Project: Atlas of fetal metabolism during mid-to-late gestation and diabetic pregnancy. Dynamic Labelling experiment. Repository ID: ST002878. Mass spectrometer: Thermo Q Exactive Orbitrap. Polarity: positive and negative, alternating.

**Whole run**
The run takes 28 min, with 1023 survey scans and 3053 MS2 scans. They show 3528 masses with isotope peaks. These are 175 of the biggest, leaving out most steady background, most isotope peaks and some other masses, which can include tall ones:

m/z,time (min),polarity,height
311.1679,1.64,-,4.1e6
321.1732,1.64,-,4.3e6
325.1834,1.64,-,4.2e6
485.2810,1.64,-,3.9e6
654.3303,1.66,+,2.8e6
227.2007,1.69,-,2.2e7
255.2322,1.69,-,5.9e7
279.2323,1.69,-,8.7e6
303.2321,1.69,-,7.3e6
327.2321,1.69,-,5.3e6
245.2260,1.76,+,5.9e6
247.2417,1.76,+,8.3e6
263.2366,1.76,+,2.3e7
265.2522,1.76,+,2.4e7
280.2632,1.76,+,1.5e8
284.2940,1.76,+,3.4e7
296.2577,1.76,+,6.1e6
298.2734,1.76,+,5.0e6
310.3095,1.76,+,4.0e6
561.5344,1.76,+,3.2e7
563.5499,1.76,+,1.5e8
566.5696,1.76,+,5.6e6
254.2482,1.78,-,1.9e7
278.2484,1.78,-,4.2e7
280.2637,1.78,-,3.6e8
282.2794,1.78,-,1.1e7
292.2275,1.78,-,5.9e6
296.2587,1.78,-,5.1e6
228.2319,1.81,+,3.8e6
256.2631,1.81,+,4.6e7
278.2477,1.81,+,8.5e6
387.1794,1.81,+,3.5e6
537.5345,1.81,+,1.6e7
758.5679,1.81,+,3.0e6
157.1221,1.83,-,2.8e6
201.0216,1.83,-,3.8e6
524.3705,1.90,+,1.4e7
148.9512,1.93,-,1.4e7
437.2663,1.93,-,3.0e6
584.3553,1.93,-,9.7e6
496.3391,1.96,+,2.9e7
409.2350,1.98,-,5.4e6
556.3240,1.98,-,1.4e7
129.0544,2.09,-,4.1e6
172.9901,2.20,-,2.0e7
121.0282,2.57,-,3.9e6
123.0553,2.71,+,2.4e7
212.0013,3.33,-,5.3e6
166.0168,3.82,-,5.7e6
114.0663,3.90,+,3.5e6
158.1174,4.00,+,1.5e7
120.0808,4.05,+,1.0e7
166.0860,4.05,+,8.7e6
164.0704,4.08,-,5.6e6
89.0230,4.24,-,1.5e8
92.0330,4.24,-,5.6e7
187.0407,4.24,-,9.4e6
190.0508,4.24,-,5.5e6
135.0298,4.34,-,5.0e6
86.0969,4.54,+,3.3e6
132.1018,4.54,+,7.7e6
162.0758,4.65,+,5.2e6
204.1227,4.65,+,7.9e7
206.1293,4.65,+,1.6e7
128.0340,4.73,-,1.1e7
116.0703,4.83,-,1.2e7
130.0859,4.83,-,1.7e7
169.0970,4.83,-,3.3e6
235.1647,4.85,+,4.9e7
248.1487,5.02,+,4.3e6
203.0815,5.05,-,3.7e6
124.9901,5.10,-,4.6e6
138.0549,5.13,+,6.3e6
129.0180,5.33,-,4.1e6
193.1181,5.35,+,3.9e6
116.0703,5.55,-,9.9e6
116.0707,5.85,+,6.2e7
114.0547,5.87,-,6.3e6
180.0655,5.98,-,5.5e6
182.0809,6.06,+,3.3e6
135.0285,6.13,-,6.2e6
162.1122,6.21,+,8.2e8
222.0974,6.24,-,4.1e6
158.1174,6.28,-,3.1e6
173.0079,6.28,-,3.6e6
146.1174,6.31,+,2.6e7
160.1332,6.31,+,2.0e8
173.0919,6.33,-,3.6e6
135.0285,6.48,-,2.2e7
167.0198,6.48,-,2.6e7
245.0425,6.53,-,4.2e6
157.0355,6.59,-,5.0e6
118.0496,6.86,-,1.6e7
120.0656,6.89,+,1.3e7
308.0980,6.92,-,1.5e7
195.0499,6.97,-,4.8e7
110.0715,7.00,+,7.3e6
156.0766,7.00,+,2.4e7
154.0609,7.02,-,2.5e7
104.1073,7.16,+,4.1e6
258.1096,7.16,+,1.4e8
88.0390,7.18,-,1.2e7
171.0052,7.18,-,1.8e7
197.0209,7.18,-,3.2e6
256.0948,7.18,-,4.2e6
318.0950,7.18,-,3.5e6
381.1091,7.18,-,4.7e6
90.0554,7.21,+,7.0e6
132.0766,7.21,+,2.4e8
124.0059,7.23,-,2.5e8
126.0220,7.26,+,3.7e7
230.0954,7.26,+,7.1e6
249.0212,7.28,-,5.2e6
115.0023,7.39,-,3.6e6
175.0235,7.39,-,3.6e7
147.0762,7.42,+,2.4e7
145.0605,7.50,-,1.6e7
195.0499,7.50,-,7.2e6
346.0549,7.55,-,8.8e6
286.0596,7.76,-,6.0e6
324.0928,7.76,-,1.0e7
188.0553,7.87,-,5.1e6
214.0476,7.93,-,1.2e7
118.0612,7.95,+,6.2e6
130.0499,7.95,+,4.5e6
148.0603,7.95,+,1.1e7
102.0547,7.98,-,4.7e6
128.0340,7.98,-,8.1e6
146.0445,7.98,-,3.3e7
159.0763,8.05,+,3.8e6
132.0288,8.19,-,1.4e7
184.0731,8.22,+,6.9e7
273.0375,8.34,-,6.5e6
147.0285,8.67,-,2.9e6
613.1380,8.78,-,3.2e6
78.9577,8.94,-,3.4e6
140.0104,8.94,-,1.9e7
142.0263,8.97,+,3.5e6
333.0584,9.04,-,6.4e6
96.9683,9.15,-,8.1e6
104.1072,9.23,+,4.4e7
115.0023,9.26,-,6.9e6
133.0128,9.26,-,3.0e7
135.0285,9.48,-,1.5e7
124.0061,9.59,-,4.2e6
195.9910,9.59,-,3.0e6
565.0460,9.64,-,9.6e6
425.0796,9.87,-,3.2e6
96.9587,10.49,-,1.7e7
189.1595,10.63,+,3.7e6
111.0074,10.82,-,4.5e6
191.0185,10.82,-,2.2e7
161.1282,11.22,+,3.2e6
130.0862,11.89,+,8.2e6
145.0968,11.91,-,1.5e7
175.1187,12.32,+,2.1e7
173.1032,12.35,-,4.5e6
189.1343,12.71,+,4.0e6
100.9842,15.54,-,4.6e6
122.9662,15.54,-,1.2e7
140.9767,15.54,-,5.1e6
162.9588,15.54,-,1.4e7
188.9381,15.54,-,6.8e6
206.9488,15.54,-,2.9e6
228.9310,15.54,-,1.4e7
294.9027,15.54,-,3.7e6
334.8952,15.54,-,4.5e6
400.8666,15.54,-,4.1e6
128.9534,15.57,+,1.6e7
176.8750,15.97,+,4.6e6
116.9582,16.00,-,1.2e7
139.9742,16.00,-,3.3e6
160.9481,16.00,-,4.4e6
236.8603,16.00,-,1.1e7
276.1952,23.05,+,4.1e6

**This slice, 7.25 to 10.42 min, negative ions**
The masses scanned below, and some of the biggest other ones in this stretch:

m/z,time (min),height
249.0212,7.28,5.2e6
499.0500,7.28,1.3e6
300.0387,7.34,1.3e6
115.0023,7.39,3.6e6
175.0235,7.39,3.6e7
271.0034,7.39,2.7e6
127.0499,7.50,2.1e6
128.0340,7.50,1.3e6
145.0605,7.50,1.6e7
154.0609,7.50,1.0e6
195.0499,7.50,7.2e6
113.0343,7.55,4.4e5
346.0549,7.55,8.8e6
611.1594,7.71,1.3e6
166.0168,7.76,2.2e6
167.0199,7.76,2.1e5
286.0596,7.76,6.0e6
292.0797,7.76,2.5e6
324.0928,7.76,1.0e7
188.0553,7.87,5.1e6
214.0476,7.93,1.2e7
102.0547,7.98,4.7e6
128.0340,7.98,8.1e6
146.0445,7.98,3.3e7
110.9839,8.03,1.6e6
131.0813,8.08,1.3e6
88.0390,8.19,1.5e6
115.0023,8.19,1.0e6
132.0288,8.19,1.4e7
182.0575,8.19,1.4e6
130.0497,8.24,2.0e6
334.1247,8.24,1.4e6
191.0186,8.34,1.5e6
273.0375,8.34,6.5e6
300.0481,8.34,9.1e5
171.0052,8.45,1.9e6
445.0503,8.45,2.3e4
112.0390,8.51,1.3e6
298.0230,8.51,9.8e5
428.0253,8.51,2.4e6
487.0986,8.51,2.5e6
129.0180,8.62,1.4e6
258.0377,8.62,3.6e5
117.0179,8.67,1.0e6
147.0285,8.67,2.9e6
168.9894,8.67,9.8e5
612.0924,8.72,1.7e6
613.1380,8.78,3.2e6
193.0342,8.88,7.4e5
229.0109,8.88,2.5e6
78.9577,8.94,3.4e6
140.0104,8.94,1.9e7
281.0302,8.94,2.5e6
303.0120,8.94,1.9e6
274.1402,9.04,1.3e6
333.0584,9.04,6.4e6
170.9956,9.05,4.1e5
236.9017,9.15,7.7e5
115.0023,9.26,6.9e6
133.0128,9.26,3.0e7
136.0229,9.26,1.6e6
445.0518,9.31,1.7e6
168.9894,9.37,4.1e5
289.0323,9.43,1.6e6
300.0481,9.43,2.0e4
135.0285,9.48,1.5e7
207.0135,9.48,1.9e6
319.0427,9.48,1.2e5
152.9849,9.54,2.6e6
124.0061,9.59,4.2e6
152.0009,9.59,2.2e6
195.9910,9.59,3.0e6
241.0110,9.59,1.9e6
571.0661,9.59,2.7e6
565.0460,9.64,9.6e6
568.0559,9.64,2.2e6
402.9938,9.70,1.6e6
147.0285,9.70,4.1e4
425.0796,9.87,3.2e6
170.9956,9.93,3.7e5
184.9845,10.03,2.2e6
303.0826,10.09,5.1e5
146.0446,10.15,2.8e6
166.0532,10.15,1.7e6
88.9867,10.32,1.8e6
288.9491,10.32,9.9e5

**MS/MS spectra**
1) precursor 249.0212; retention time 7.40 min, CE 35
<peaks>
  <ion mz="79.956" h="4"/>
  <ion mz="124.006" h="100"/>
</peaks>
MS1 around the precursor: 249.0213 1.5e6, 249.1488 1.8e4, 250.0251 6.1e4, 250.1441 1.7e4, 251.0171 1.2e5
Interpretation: Ion formula probably C4H13N2O6S2-.

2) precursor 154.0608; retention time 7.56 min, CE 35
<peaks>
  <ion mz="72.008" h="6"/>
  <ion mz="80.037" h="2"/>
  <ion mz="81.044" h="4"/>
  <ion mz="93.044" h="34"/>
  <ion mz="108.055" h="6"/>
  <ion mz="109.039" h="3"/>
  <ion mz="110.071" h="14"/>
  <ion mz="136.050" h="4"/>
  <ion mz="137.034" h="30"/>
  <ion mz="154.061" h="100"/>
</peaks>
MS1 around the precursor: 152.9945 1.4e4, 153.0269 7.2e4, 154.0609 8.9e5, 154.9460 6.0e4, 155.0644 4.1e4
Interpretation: Precursor loses NH3 to 137.034, H2O to 136.050, CO2 to 110.071, CH2O2 to 108.055.

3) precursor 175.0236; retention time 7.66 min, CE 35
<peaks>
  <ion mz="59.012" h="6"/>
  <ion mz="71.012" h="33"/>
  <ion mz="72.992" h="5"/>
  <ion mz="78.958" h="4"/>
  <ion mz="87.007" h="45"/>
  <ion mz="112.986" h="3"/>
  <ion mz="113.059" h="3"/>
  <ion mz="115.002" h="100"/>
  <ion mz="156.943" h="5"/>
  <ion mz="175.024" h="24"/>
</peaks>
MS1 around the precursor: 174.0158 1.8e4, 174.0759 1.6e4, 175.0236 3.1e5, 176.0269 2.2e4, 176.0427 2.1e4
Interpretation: Ion formula probably C6H7O6-. The call may need more than this one scan.

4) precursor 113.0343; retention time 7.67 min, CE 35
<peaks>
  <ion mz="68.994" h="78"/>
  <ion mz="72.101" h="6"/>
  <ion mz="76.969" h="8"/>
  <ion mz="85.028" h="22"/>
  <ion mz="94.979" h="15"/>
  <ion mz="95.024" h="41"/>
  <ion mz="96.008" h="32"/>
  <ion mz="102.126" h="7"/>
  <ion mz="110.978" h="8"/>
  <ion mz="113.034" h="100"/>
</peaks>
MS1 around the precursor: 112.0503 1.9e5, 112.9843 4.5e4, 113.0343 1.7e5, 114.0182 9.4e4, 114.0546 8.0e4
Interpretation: Precursor loses NH3 to 96.008, H2O to 95.024.

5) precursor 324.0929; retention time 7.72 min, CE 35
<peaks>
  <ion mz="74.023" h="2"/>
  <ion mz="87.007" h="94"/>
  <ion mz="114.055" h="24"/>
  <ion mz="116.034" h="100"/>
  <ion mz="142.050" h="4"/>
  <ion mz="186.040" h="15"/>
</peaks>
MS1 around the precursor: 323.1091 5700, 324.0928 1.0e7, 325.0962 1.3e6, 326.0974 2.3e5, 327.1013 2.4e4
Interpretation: [M-H]- of C11H19NO10; best candidate, uncertain: N-Glycolylneuraminic acid, O=C(CO)NC1C(O)CC(O)(C(=O)O)OC1C(O)C(O)CO.

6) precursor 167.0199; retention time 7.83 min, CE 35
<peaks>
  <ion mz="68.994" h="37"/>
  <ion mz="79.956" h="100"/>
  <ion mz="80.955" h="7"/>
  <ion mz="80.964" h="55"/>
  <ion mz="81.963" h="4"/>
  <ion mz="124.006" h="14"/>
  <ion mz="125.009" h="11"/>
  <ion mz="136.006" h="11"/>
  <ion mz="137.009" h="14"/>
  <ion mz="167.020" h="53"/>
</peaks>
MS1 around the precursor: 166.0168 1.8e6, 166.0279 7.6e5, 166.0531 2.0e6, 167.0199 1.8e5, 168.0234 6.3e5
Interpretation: Unknown. The spectrum may be mixed.

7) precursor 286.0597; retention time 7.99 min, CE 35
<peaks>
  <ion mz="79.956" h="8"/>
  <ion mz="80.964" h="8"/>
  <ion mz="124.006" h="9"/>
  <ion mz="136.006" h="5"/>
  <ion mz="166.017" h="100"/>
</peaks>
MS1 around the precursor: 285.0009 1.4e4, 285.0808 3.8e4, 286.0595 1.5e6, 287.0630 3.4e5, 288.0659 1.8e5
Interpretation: Likely formula C8H17NO8S ([M-H]-, ion C8H16NO8S-).

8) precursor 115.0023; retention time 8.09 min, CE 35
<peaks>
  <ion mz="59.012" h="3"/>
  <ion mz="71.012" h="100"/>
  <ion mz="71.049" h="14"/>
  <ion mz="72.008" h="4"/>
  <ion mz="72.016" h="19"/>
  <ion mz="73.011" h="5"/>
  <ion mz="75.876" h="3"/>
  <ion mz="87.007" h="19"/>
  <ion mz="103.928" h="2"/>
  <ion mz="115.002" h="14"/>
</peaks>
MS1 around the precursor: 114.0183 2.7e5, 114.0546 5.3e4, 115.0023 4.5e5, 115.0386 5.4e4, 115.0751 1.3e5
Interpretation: Precursor loses CO to 87.007, CO2 to 71.012.

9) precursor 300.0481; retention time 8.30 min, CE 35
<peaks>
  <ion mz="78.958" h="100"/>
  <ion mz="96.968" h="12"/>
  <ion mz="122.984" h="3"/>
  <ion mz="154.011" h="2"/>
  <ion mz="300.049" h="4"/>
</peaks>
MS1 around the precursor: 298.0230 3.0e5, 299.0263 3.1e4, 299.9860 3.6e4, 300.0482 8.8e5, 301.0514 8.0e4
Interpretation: Likely formula C8H16NO9P ([M-H]-, ion C8H15NO9P-).

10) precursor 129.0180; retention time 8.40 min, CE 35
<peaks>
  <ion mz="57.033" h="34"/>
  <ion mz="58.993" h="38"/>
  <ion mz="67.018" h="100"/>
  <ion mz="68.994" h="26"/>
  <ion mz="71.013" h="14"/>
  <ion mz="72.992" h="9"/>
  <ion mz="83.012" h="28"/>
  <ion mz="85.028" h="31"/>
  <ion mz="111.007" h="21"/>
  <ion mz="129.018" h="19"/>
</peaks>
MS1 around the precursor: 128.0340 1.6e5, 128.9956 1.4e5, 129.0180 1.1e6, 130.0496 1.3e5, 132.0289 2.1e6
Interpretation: Precursor loses H2O to 111.007, CO2 to 85.028, CH2O2 to 83.012.

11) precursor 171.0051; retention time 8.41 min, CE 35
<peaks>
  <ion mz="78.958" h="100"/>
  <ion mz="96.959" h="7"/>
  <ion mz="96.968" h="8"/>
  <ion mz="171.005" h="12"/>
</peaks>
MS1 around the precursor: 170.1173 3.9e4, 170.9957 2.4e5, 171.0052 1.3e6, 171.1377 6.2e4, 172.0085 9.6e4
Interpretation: [M-H]- of C3H9O6P; best candidate, uncertain: Glycerol 3-phosphate, O=P(O)(O)OCC(O)CO.

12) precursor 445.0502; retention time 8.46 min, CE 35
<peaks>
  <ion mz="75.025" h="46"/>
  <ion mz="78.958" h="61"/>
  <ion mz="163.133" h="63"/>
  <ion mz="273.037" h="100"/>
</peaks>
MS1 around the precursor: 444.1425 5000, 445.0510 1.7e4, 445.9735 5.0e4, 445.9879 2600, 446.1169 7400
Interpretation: Ion formula C11H19N4O11P2-; adduct and structure open. This scan alone may not settle the call.

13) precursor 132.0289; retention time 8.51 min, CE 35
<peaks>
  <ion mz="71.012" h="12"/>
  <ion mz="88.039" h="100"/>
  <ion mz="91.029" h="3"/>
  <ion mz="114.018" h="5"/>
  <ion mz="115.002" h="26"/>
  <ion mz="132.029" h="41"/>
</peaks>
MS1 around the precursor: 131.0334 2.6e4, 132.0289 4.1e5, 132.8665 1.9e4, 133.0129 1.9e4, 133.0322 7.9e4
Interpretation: Precursor loses NH3 to 115.002, CO2 to 88.039.

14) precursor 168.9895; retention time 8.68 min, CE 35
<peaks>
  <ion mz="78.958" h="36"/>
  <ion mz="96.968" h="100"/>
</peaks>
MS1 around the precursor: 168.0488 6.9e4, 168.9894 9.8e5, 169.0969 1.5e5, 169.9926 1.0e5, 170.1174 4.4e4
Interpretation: [M-H]- of C3H7O6P, probably Dihydroxyacetone phosphate, O=C(CO)COP(=O)(O)O.

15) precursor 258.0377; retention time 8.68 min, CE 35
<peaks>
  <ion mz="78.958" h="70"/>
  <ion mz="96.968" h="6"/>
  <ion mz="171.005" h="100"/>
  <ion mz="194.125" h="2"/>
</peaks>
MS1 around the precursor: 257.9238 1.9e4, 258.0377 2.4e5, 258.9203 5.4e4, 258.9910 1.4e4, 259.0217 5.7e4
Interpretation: Ion formula probably C6H13NO8P-. This scan alone may not settle the call.

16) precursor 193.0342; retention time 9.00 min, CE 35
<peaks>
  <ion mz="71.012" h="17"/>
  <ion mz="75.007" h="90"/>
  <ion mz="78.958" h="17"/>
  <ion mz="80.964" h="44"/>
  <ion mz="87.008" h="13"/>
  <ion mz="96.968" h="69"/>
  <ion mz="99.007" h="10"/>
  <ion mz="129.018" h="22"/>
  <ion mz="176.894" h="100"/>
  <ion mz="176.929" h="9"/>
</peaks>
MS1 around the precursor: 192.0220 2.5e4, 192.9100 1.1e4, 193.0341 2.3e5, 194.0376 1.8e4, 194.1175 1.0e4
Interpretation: Likely inorganic or metal-containing ion.

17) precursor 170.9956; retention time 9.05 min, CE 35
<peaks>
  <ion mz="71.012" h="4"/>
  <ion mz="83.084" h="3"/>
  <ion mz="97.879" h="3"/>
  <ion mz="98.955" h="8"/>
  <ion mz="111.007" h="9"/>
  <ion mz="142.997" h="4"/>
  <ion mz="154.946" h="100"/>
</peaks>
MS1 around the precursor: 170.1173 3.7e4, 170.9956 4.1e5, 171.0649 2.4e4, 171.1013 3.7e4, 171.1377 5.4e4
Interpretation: Likely inorganic or metal-containing ion.

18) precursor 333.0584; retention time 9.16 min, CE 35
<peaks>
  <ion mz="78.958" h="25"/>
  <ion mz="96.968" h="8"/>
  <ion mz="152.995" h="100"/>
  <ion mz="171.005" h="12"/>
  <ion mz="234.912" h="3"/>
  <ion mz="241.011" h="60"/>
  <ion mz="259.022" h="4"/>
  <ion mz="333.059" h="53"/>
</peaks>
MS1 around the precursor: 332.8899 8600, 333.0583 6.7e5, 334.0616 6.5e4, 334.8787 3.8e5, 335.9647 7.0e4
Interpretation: Ranked ion formulas (unconfirmed): C10H14N4O7P- 0.10; C11H13N2O10- 0.09.

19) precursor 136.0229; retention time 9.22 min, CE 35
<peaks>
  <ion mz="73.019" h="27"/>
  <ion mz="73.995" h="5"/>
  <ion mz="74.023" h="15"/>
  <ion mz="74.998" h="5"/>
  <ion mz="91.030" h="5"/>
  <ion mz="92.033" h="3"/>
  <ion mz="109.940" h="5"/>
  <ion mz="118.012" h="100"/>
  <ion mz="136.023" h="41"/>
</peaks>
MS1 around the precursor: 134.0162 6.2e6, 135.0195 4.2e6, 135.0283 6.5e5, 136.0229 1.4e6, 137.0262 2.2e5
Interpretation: Precursor loses H2O to 118.012.

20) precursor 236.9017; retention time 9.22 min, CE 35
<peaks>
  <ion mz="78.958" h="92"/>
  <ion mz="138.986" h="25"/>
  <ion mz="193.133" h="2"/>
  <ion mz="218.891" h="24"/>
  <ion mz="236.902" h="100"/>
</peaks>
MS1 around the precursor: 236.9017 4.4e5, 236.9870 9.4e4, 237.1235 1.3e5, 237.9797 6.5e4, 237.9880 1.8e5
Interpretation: Likely inorganic or metal-containing ion.

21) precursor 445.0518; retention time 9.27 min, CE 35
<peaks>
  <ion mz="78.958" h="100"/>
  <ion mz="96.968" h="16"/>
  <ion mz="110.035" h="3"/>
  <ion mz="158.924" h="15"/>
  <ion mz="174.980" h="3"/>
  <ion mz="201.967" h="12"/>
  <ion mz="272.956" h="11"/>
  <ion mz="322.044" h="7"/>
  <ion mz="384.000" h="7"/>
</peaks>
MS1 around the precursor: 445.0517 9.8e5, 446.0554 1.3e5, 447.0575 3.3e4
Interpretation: [M-H]- of C11H20N4O11P2, probably Cdp-ethanolamine, NCCOP(=O)(O)OP(=O)(O)OCC1OC(n2ccc(N)nc2=O)C(O)C1O.

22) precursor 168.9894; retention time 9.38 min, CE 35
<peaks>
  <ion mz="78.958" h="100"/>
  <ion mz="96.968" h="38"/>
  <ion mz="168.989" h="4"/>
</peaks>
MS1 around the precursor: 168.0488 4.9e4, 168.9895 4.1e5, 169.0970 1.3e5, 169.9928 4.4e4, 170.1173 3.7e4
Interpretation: Ion formula C3H6O6P-; adduct and structure open.

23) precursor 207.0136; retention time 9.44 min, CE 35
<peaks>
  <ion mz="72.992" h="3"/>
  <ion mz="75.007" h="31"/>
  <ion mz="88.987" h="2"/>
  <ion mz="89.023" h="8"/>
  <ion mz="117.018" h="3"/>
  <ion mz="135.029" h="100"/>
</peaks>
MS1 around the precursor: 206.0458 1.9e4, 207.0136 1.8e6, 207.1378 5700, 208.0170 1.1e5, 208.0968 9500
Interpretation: Ion formula C6H7O8-; adduct and structure open. This scan alone may not settle the call.

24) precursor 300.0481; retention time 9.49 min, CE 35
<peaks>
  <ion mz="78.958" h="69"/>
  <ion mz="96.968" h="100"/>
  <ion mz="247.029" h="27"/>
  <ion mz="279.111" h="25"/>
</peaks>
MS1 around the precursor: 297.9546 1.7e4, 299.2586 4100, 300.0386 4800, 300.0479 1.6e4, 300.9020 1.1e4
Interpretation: Likely formula C8H16NO9P ([M-H]-, ion C8H15NO9P-).

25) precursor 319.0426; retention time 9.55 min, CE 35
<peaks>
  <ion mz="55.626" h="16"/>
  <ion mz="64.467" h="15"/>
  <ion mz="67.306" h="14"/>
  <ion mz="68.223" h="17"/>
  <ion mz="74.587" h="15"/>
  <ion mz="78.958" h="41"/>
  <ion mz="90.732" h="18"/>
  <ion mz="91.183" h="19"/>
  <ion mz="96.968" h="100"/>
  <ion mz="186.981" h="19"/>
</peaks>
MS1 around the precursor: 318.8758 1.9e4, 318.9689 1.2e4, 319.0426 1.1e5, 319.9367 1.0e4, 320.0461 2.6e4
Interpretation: Likely formula C8H17O11P ([M-H]-, ion C8H16O11P-).

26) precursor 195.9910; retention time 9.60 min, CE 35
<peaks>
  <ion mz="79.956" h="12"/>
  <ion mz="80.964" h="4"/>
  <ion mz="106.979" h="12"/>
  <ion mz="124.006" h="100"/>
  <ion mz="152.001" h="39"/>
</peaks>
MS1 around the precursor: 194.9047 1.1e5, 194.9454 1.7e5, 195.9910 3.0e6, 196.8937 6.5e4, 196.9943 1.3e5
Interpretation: Likely formula C4H7NO6S ([M-H]-, ion C4H6NO6S-).

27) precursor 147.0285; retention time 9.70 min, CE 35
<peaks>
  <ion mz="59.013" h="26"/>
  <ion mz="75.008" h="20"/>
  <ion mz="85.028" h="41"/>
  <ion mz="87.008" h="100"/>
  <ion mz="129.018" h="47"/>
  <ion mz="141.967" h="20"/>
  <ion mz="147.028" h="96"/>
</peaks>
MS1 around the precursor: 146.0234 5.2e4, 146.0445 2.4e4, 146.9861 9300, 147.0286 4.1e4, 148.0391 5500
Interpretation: Precursor loses H2O to 129.018, C2H4O2 to 87.008.

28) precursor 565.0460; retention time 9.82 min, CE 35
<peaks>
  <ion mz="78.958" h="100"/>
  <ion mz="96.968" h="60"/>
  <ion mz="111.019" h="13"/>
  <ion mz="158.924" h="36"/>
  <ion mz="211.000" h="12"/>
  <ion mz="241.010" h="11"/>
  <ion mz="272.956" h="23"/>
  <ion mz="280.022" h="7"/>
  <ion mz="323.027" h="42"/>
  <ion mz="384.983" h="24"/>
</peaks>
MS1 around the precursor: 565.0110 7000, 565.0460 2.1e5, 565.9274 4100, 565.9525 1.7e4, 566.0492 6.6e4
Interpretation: Likely Uridine diphosphate glucose, O=c1nc(O)ccn1C1OC(COP(=O)(O)OP(=O)(O)OC2OC(CO)C(O)C(O)C2O)C(O)C1O or a close isomer (C15H24N2O17P2, [M-H]-).

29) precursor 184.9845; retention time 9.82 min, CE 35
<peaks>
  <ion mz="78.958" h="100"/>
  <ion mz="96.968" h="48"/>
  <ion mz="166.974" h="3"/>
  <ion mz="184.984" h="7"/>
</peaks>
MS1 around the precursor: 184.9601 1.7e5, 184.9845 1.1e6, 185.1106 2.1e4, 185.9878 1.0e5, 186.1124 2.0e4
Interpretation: Likely inorganic or metal-containing ion. This scan alone may not settle the call.

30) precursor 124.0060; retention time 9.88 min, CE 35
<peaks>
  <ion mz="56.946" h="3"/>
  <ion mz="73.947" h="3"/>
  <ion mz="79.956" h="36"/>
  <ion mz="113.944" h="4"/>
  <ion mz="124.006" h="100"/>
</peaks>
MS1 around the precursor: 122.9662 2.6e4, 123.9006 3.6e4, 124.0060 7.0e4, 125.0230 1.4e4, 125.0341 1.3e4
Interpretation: Likely inorganic or metal-containing ion.

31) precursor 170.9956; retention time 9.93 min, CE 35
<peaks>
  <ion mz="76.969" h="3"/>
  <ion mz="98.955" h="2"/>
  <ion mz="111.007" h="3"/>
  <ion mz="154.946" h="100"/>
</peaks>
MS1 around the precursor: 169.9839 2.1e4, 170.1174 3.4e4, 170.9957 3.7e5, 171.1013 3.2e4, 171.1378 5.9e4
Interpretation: Likely inorganic or metal-containing ion.

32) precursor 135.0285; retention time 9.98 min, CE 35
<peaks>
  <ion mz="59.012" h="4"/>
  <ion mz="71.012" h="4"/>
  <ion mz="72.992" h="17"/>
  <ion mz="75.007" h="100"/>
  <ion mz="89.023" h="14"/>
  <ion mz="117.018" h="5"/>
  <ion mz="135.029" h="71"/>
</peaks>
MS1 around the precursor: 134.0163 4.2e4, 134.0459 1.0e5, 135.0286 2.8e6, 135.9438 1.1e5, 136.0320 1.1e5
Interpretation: Precursor loses CH2O2 to 89.023, C2H4O2 to 75.007.

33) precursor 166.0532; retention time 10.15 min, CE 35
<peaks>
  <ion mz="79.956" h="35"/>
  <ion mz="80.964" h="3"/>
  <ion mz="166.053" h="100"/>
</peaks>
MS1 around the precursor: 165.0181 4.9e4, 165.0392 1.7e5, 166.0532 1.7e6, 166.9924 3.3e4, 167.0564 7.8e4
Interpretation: Ion formula probably C7H9N3P-. May be an in-source fragment.

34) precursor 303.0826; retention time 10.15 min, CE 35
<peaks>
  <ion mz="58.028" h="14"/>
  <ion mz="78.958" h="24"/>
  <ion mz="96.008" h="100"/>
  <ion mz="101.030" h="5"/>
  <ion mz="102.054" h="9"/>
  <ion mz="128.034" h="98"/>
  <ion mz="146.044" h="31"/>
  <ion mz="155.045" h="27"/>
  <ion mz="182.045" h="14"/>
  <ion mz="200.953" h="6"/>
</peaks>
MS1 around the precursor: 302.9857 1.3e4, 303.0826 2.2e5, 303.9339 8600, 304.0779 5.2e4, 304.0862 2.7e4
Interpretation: Likely spaglumic acid, CC(=O)NC(CC(=O)O)C(=O)NC(CCC(=O)O)C(=O)O or a close isomer (C11H16N2O8, [M-H]-).

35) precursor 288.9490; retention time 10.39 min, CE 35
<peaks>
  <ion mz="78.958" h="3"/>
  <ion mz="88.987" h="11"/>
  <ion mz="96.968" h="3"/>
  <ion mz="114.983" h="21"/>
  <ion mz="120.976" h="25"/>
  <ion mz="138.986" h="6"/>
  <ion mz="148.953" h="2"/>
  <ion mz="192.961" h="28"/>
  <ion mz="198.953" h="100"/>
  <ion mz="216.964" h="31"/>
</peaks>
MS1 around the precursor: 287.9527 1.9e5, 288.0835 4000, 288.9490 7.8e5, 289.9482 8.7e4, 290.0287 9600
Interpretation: Likely inorganic or metal-containing ion.

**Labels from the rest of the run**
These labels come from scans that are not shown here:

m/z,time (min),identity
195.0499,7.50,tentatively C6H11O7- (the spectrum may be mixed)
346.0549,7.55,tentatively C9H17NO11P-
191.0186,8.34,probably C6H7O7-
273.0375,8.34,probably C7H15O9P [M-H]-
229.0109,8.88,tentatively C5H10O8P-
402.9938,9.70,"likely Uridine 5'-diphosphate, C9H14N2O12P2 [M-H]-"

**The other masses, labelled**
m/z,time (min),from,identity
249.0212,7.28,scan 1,tentatively C4H13N2O6S2-
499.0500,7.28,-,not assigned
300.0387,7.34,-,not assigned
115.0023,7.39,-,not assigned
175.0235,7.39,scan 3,tentatively C6H7O6-
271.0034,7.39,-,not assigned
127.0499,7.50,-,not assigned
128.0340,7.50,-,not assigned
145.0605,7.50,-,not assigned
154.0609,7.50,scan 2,not assigned
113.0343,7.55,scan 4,not assigned
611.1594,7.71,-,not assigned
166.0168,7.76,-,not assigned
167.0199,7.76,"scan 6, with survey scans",probably an isotope peak of 166.0168
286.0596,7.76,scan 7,probably C8H17NO8S [M-H]-
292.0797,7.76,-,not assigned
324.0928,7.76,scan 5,"tentatively N-Glycolylneuraminic acid, C11H19NO10 [M-H]-"
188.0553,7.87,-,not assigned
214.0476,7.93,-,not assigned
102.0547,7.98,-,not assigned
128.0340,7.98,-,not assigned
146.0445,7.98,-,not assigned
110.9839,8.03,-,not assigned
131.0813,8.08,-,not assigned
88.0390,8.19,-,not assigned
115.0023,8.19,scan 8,not assigned
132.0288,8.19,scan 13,not assigned
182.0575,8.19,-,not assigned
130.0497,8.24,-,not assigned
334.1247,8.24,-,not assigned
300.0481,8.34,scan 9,probably C8H16NO9P [M-H]-
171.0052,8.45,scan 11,"tentatively Glycerol 3-phosphate, C3H9O6P [M-H]-"
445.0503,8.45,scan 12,probably C11H19N4O11P2-
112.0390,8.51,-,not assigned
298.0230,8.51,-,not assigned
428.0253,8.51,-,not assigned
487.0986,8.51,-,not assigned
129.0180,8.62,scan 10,not assigned
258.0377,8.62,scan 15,tentatively C6H13NO8P-
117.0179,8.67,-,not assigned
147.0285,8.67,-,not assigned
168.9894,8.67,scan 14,"likely Dihydroxyacetone phosphate, C3H7O6P [M-H]-"
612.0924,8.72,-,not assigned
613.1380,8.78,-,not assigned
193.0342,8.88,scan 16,probably an inorganic or metal-containing ion
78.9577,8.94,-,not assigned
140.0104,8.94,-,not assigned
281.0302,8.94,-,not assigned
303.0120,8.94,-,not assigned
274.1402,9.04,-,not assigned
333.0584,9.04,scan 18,not assigned
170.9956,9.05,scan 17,probably an inorganic or metal-containing ion
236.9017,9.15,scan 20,probably an inorganic or metal-containing ion
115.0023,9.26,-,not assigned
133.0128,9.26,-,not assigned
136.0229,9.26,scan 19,not assigned
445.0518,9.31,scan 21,"likely Cdp-ethanolamine, C11H20N4O11P2 [M-H]-"
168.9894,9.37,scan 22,probably C3H6O6P-
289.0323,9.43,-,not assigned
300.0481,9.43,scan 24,probably C8H16NO9P [M-H]-
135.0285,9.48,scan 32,not assigned
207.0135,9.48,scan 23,probably C6H7O8-
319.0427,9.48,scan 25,probably C8H17O11P [M-H]-
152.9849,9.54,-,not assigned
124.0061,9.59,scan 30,probably an inorganic or metal-containing ion
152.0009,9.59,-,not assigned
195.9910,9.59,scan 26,probably C4H7NO6S [M-H]-
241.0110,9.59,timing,probably an in-source fragment of the molecule that gives 565.0460 (likely Uridine diphosphate glucose or an isomer)
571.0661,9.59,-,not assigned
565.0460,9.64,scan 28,"likely Uridine diphosphate glucose or an isomer, C15H24N2O17P2 [M-H]-"
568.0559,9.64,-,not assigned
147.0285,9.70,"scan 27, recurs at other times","not assigned (perhaps background, or a peak's tail)"
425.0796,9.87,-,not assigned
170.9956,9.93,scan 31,probably an inorganic or metal-containing ion
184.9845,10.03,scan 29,probably an inorganic or metal-containing ion
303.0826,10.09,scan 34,"likely spaglumic acid or an isomer, C11H16N2O8 [M-H]-"
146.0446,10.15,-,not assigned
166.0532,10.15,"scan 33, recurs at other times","tentatively C7H9N3P- (perhaps background, or a peak's tail)"
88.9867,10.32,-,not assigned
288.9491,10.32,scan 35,probably an inorganic or metal-containing ion

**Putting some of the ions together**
- At 9.64 min, 2 masses probably come from one molecule, likely Uridine diphosphate glucose or an isomer (C15H24N2O17P2): 565.0460 [M-H]- and 241.0110 fragment.